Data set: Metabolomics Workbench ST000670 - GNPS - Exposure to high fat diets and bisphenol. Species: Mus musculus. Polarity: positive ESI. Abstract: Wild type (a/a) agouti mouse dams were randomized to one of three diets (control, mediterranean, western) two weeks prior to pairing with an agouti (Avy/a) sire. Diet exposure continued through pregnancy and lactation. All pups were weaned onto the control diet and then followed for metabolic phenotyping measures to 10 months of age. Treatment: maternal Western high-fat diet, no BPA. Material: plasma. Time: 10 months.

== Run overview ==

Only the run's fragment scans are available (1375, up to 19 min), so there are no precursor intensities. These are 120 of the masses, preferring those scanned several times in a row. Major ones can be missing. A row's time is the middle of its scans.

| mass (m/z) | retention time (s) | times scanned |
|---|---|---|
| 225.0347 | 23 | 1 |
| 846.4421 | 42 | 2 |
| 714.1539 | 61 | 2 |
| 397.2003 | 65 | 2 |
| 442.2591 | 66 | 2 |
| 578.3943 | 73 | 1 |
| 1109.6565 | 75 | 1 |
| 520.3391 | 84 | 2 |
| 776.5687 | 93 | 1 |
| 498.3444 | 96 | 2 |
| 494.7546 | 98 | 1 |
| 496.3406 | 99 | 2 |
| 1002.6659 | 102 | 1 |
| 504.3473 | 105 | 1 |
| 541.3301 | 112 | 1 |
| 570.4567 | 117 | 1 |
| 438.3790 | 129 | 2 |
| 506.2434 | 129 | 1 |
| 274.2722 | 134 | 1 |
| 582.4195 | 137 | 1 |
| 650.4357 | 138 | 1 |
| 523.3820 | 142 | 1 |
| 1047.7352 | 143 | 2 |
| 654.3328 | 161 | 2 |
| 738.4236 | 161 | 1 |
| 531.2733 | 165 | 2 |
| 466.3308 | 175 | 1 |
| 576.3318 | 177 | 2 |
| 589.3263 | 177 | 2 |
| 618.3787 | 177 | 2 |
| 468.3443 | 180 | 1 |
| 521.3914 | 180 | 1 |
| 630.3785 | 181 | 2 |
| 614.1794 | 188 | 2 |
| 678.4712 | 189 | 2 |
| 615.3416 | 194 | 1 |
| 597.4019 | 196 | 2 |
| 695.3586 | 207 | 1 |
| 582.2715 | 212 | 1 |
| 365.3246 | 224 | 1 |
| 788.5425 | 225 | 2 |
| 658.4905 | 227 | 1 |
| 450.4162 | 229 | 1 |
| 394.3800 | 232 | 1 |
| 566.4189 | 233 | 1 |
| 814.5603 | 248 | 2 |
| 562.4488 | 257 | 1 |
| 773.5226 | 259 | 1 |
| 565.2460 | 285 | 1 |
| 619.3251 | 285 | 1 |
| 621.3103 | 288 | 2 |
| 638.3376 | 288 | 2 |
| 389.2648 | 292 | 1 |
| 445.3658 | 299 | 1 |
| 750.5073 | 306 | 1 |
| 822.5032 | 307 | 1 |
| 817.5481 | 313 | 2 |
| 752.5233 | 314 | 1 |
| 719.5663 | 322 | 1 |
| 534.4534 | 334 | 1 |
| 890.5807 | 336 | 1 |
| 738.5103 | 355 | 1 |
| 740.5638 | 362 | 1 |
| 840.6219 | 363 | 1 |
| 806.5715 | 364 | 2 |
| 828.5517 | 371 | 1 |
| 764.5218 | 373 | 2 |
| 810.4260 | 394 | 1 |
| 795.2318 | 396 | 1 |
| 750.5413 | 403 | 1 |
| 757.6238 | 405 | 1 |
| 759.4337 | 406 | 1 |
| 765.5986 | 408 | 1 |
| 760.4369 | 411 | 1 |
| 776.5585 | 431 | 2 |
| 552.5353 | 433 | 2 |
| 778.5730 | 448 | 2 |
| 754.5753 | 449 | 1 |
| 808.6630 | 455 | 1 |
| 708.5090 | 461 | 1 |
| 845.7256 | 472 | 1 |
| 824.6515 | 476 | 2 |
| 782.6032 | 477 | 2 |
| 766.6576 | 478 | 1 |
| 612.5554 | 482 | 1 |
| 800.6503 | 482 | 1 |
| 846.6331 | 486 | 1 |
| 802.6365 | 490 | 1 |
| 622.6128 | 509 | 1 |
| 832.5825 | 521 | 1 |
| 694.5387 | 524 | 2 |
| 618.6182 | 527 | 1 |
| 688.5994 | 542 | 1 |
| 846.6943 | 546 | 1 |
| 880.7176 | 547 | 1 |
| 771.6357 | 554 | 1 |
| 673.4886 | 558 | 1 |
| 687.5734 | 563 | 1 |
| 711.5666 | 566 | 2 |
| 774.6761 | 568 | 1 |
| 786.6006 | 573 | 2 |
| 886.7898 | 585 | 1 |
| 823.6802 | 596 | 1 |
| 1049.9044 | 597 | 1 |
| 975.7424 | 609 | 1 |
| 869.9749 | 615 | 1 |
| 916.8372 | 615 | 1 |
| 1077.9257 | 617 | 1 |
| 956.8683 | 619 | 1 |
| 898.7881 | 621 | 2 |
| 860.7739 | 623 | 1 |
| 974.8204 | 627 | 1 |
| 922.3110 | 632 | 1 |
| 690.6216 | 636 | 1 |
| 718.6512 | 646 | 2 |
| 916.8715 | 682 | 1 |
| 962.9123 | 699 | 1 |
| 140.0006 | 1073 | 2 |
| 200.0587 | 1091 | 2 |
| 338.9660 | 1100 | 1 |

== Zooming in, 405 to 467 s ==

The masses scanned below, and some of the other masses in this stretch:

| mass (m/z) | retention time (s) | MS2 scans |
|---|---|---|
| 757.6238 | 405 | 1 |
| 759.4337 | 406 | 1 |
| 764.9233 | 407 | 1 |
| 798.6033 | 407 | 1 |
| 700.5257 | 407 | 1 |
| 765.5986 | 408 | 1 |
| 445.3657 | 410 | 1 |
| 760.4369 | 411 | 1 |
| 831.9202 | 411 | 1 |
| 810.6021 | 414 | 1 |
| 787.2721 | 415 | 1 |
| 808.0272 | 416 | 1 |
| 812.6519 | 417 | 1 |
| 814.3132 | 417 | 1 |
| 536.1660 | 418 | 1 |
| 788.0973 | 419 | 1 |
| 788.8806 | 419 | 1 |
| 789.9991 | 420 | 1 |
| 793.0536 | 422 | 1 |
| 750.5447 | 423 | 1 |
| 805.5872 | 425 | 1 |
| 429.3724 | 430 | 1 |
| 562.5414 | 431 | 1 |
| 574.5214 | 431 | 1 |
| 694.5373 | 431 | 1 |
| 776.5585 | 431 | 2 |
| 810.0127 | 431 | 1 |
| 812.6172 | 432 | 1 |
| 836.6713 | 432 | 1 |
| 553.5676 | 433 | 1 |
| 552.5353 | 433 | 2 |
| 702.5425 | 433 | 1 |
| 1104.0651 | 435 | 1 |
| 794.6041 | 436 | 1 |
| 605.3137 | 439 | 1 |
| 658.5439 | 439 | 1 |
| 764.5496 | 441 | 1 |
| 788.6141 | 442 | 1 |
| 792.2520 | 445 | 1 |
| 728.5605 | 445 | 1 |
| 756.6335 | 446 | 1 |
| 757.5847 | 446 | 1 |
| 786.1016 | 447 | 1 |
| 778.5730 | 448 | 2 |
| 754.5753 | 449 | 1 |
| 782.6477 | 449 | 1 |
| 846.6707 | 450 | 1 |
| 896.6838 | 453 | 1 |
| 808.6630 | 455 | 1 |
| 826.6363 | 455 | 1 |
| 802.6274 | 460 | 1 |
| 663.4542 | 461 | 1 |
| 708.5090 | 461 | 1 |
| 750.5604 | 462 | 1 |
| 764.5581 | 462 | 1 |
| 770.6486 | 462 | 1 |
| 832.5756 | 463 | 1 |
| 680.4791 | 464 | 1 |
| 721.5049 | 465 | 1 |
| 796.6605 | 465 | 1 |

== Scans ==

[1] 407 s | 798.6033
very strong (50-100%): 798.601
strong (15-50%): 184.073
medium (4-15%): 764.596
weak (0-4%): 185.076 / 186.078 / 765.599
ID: Ion formula C45H85NO8P+; adduct and structure open. Estimated probability 0.93.
Peaks: m/z 798.601 C45H85NO8P+ (precursor) | m/z 184.073 C5H15NO4P+

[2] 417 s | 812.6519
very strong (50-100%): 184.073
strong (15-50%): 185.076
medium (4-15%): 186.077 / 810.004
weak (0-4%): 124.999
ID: Precursor ion composition C47H91NO7P+; no structure assigned.
Peaks: m/z 184.073 C5H15NO4P+

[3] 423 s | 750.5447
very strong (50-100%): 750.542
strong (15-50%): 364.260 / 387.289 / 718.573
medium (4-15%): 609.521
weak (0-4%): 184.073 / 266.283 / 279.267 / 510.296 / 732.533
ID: Ion formula C43H77NO7P+; adduct and structure open. Estimated probability 1.00.
Peaks: m/z 750.542 C43H77NO7P+ (precursor) | m/z 510.296 C27H45NO6P+ | m/z 387.289 C25H39O3+ | m/z 184.073 C5H15NO4P+

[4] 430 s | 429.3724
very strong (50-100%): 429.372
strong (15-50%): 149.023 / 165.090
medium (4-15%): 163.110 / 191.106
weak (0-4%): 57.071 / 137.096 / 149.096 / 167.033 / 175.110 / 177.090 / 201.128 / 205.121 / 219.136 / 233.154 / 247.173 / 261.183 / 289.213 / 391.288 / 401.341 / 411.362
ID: Ion formula C29H49O2+; adduct and structure open. Estimated probability 0.95. Class: Prenol lipids. This scan alone may not settle the call.
Peaks: m/z 429.372 C29H49O2+ (precursor) | m/z 411.362 C29H47O+ (H2O lost) | m/z 401.341 C27H45O2+ (C2H4 lost) | m/z 261.183 C17H25O2+ (C12H24 lost) | m/z 233.154 C15H21O2+ (C14H28 lost) | m/z 219.136 C14H19O2+ | m/z 205.121 C13H17O2+ | m/z 201.128 C14H17O+ | m/z 191.106 C12H15O2+ | m/z 177.090 C11H13O2+ | m/z 165.090 C10H13O2+ | m/z 163.110 C11H15O+ | m/z 149.096 C10H13O+ | m/z 137.096 C9H13O+
Possible structures (probability): Cc1c(C)c2c(c(C)c1O)C=CC(C)(CCCC(C)CCCC(C)CCCC(C)C)O2 as [M+H]+ (11%) | Tocopherylquinone, CC1=C(C)C(=O)C(CCC(C)(O)CCCC(C)CCCC(C)CCCC(C)C)=C(C)C1=O as [M+H-H2O]+ (8%) | Cc1c(C)c2c(c(C)c1O)CCC(C)(CCCC(C)CCCC(C)CCCC(C)(C)O)O2 as [M+H-H2O]+ (4%) | 13-hydroxy-alpha-tocopherol, Cc1c(C)c2c(c(C)c1O)CCC(C)(CCCC(C)CCCC(C)CCCC(C)CO)O2 as [M+H-H2O]+ (3%) | not listed (74%)

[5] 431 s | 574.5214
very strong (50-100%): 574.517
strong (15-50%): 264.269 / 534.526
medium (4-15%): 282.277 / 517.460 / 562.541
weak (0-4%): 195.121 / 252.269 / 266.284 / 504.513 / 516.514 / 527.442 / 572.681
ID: A weak lead: Cer 35:1;O2, C35H69NO3, [M+Na]+. Estimated probability 0.51.
Peaks: m/z 574.517 C35H69NNaO3+ (precursor) | m/z 517.460 C32H62NaO3+ (C3H7N lost) | m/z 282.277 C18H36NO+ | m/z 264.269 C18H34N+ | m/z 252.269 C17H34N+

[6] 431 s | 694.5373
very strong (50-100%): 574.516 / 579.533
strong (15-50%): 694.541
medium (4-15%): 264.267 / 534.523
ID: Ion formula C37H77NO8P+; adduct and structure open.

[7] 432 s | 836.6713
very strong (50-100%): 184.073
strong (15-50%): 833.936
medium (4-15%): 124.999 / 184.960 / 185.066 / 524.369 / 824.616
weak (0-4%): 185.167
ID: A weak lead: SM 44:5;O2, C49H91N2O6P, [M+H]+. What was isolated is the M+1 isotope of that ion. Estimated probability 0.64.

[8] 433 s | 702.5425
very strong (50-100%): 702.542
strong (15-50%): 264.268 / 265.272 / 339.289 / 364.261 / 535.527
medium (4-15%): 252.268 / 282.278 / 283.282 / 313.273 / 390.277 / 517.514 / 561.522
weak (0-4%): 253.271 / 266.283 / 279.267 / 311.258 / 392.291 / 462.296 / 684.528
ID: Ion formula C39H77NO7P+; adduct and structure open. Estimated probability 0.94.
Peaks: m/z 702.542 C39H77NO7P+ (precursor) | m/z 684.528 C39H75NO6P+ (H2O lost) | m/z 561.522 C37H69O3+ (C2H8NO4P lost) | m/z 462.296 C23H45NO6P+ | m/z 390.277 C20H41NO4P+ | m/z 339.289 C21H39O3+ | m/z 313.273 C19H37O3+ | m/z 311.258 C19H35O3+ | m/z 282.278 C18H36NO+ | m/z 264.268 C18H34N+ | m/z 252.268 C17H34N+

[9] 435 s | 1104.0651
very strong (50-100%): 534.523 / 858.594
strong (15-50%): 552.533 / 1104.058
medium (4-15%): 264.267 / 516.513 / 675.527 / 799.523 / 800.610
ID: Comes out with scan 5, and the two masses fit one molecule, C35H69NO3, as [M+Na]+ there and [2M+H]+ here. That would make the ion C70H139N2O6+.

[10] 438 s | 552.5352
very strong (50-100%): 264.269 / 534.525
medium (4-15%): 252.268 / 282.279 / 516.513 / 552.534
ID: Comes out with scan 5, and the two masses fit one molecule, C35H69NO3, as [M+Na]+ there and [M+H]+ here. Lipid: Cer 18:1;O2/17:0 (C35H69NO3, [M+H]+). Double-bond positions are not determined.
Peaks: m/z 552.534 C35H70NO3+ (precursor) | m/z 534.525 C35H68NO2+ (H2O lost) | m/z 516.513 C35H66NO+ (2 H2O lost) | m/z 282.279 C18H36NO+ | m/z 264.269 C18H34N+ | m/z 252.268 C17H34N+

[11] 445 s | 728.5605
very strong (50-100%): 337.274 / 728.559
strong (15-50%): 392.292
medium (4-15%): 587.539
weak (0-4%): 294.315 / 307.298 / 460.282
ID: Ion formula C41H79NO7P+; adduct and structure open. Estimated probability 0.99.
Peaks: m/z 728.559 C41H79NO7P+ (precursor) | m/z 587.539 C39H71O3+ (C2H8NO4P lost) | m/z 460.282 C23H43NO6P+ | m/z 337.274 C21H37O3+

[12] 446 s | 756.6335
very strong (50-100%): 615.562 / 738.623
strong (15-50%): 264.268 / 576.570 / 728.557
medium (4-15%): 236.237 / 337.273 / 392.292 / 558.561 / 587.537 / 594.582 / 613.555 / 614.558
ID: Lipid HexCer 38:1;O2 (C44H85NO8, [M+H]+); chains and positions are not fixed. Estimated probability 0.97.
Peaks: m/z 738.623 C44H84NO7+ (H2O lost) | m/z 613.555 C41H73O3+ | m/z 594.582 C38H76NO3+ (C6H10O5 lost) | m/z 576.570 C38H74NO2+ (C6H12O6 lost) | m/z 558.561 C38H72NO+ (C6H14O7 lost) | m/z 337.273 C21H37O3+ | m/z 264.268 C18H34N+ | m/z 236.237 C16H30N+

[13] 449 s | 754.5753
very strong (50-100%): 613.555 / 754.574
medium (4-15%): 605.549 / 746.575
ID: Ion formula C43H81NO7P+; adduct and structure open. Estimated probability 0.99.
Peaks: m/z 754.574 C43H81NO7P+ (precursor) | m/z 613.555 C41H73O3+ (C2H8NO4P lost) | m/z 605.549 C39H73O4+ (C4H8NO3P lost)

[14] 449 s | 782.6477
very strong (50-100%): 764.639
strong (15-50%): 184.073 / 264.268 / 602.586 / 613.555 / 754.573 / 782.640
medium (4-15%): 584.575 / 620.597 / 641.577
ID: Precursor loses H2O to 764.639, C6H12O6 to 602.586.

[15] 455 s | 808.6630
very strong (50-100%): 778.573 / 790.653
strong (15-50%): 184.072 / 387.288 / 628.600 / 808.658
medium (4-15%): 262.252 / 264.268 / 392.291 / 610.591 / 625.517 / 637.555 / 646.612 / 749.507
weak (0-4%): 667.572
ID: A weak lead: HexCer 42:3;O2, C48H89NO8, [M+H]+. Estimated probability 0.57.
Peaks: m/z 808.658 C48H90NO8+ (precursor) | m/z 790.653 C48H88NO7+ (H2O lost) | m/z 646.612 C42H80NO3+ (C6H10O5 lost) | m/z 628.600 C42H78NO2+ (C6H12O6 lost) | m/z 610.591 C42H76NO+ (C6H14O7 lost) | m/z 387.288 C25H39O3+ | m/z 264.268 C18H34N+ | m/z 262.252 C18H32N+

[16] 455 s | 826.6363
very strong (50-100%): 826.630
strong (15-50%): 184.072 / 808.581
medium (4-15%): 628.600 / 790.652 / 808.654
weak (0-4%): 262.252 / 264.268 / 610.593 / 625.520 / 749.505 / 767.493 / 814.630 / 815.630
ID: Ion formula probably C47H89NO8P+. This scan alone may not settle the call.

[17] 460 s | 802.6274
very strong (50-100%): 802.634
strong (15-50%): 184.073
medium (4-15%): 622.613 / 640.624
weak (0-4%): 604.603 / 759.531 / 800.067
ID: Likely formula C45H88NO8P ([M+H]+, ion C45H89NO8P+). Estimated probability 0.81.
Peaks: m/z 802.634 C45H89NO8P+ (precursor) | m/z 640.624 C40H82NO4+ (C5H7O4P lost) | m/z 622.613 C40H80NO3+ (C5H9O5P lost) | m/z 184.073 C5H15NO4P+

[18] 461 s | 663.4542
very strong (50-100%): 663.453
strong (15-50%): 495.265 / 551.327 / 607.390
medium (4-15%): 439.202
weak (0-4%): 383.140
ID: [M+H]+, C42H63O4P, CC(C)(C)c1ccc(OP(=O)(Oc2ccc(C(C)(C)C)cc2C(C)(C)C)Oc2ccc(C(C)(C)C)cc2C(C)(C)C)c(C(C)(C)C)c1, Tris(2,4-di-tert-butylphenyl)phosphate [level 2].
Peaks: m/z 663.453 C42H64O4P+ (precursor) | m/z 607.390 C38H56O4P+ (C4H8 lost) | m/z 551.327 C34H48O4P+ (C8H16 lost) | m/z 495.265 C30H40O4P+ (C12H24 lost) | m/z 439.202 C26H32O4P+ | m/z 383.140 C22H24O4P+

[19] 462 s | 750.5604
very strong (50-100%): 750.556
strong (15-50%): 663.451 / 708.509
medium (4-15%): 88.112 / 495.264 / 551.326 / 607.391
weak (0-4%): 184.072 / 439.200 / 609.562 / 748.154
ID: Precursor loses C3H6 to 708.509. Fragments with one fitting formula: 88.112 C5H14N+.

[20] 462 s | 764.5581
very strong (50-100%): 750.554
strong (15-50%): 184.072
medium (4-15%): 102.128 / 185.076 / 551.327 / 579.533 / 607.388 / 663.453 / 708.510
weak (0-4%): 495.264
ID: Ion formula probably C44H79NO7P+.

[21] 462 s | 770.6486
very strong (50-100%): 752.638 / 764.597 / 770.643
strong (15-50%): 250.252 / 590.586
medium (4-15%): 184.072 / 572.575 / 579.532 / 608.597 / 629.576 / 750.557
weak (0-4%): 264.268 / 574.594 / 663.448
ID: Likely formula C45H87NO8 ([M+H]+, ion C45H88NO8+). Estimated probability 0.94.
Peaks: m/z 770.643 C45H88NO8+ (precursor) | m/z 752.638 C45H86NO7+ (H2O lost) | m/z 629.576 C38H77O6+ (C7H11NO2 lost) | m/z 608.597 C39H78NO3+ (C6H10O5 lost) | m/z 590.586 C39H76NO2+ (C6H12O6 lost) | m/z 579.532 C37H71O4+ (C8H17NO4 lost) | m/z 572.575 C39H74NO+ (C6H14O7 lost) | m/z 250.252 C17H32N+

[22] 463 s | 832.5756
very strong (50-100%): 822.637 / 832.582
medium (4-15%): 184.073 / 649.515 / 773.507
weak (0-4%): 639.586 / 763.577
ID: Ion formula probably C46H84NNaO8P+. This scan alone may not settle the call.

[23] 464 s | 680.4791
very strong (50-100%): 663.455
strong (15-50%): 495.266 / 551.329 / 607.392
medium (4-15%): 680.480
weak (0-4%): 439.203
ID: Elutes with scan 18, and together they fit one molecule, C42H63O4P, as [M+H]+ there and [M+NH4]+ here. Likely Tris(2,4-di-tert-butylphenyl)phosphate, CC(C)(C)c1ccc(OP(=O)(Oc2ccc(C(C)(C)C)cc2C(C)(C)C)Oc2ccc(C(C)(C)C)cc2C(C)(C)C)c(C(C)(C)C)c1 (C42H63O4P, [M+NH4]+). Estimated probability 0.73.
Peaks: m/z 680.480 C42H67NO4P+ (precursor) | m/z 663.455 C42H64O4P+ (NH3 lost) | m/z 607.392 C38H56O4P+ (C4H11N lost) | m/z 551.329 C34H48O4P+ (C8H19N lost) | m/z 495.266 C30H40O4P+ (C12H27N lost)
Possible structures for C42H63O4P [M+NH4]+ (probability): Tris(2,4-di-tert-butylphenyl)phosphate, CC(C)(C)c1ccc(OP(=O)(Oc2ccc(C(C)(C)C)cc2C(C)(C)C)Oc2ccc(C(C)(C)C)cc2C(C)(C)C)c(C(C)(C)C)c1 (73%) | tris(3,5-ditert-butylphenyl) phosphate, CC(C)(C)c1cc(OP(=O)(Oc2cc(C(C)(C)C)cc(C(C)(C)C)c2)Oc2cc(C(C)(C)C)cc(C(C)(C)C)c2)cc(C(C)(C)C)c1 (4%) | not listed (23%)

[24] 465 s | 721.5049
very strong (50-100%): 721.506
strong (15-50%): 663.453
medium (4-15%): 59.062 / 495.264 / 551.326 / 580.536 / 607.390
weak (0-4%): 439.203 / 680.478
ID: Ion formula probably C38H74O10P+. This scan alone may not settle the call.

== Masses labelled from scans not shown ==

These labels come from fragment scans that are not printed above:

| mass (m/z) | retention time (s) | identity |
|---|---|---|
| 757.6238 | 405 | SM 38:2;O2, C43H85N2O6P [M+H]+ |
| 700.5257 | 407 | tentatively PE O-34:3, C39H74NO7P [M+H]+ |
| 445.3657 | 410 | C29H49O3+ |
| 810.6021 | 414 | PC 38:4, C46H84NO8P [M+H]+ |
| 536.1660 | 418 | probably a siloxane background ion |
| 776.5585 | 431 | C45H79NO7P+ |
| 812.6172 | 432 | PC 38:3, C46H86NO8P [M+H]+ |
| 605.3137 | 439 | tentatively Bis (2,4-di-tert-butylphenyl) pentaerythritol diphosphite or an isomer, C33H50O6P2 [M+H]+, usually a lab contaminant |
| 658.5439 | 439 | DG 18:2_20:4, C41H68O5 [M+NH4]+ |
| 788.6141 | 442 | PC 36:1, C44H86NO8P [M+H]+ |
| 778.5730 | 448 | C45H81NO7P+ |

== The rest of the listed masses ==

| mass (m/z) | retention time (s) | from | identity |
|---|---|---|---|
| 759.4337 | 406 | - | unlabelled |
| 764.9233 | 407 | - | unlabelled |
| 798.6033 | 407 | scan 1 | C45H85NO8P+ |
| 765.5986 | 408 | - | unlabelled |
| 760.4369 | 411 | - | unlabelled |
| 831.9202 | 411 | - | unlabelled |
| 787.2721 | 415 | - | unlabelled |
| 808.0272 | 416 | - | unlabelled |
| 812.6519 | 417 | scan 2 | C47H91NO7P+ |
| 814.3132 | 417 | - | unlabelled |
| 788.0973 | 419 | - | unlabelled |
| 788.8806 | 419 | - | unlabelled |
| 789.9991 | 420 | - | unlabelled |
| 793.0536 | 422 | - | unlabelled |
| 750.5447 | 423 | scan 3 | C43H77NO7P+ |
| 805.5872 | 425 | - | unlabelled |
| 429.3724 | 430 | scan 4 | probably C29H49O2+ |
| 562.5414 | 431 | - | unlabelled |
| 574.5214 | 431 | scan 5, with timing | probably [M+Na]+ of the molecule that gives 552.5353 (Cer 18:1;O2/17:0) |
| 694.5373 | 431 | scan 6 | probably C37H77NO8P+ |
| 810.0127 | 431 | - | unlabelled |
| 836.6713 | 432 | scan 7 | perhaps an isotope peak of C49H92N2O6P+ |
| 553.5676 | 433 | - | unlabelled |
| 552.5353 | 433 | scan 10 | Cer 18:1;O2/17:0, C35H69NO3 [M+H]+ |
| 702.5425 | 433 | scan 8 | C39H77NO7P+ |
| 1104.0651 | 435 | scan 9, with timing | probably [2M+H]+ of the molecule that gives 552.5353 (Cer 18:1;O2/17:0) |
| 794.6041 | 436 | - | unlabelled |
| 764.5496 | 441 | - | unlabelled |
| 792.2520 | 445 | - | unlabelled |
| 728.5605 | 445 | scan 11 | C41H79NO7P+ |
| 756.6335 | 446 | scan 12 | HexCer 38:1;O2, C44H85NO8 [M+H]+ |
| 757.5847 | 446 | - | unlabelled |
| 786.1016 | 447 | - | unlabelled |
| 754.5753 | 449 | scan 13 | C43H81NO7P+ |
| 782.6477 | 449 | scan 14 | unlabelled |
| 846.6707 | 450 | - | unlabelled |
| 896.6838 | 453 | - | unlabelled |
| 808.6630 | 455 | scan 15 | tentatively HexCer 42:3;O2, C48H89NO8 [M+H]+ |
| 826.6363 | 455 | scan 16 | tentatively C47H89NO8P+ |
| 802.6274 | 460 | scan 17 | probably C45H88NO8P [M+H]+ |
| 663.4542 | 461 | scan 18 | putatively Tris(2,4-di-tert-butylphenyl)phosphate, C42H63O4P [M+H]+, usually a lab contaminant |
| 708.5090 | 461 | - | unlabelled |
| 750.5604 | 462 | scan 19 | unlabelled |
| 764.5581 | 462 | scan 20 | tentatively C44H79NO7P+ |
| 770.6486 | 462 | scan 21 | probably C45H87NO8 [M+H]+ |
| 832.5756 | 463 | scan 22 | tentatively C46H84NNaO8P+ |
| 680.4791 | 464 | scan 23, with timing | probably [M+NH4]+ of the molecule that gives 663.4542 (putatively Tris(2,4-di-tert-butylphenyl)phosphate), usually a lab contaminant |
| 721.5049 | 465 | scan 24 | tentatively C38H74O10P+ |
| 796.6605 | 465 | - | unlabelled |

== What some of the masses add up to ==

- At 433 s, 3 masses probably come from one molecule, Cer 18:1;O2/17:0 (C35H69NO3): 552.5353 [M+H]+, 574.5214 [M+Na]+ and 1104.0651 [2M+H]+.
- At 461 s, 2 masses probably come from one molecule, putatively Tris(2,4-di-tert-butylphenyl)phosphate (C42H63O4P), usually a lab contaminant: 663.4542 [M+H]+ and 680.4791 [M+NH4]+.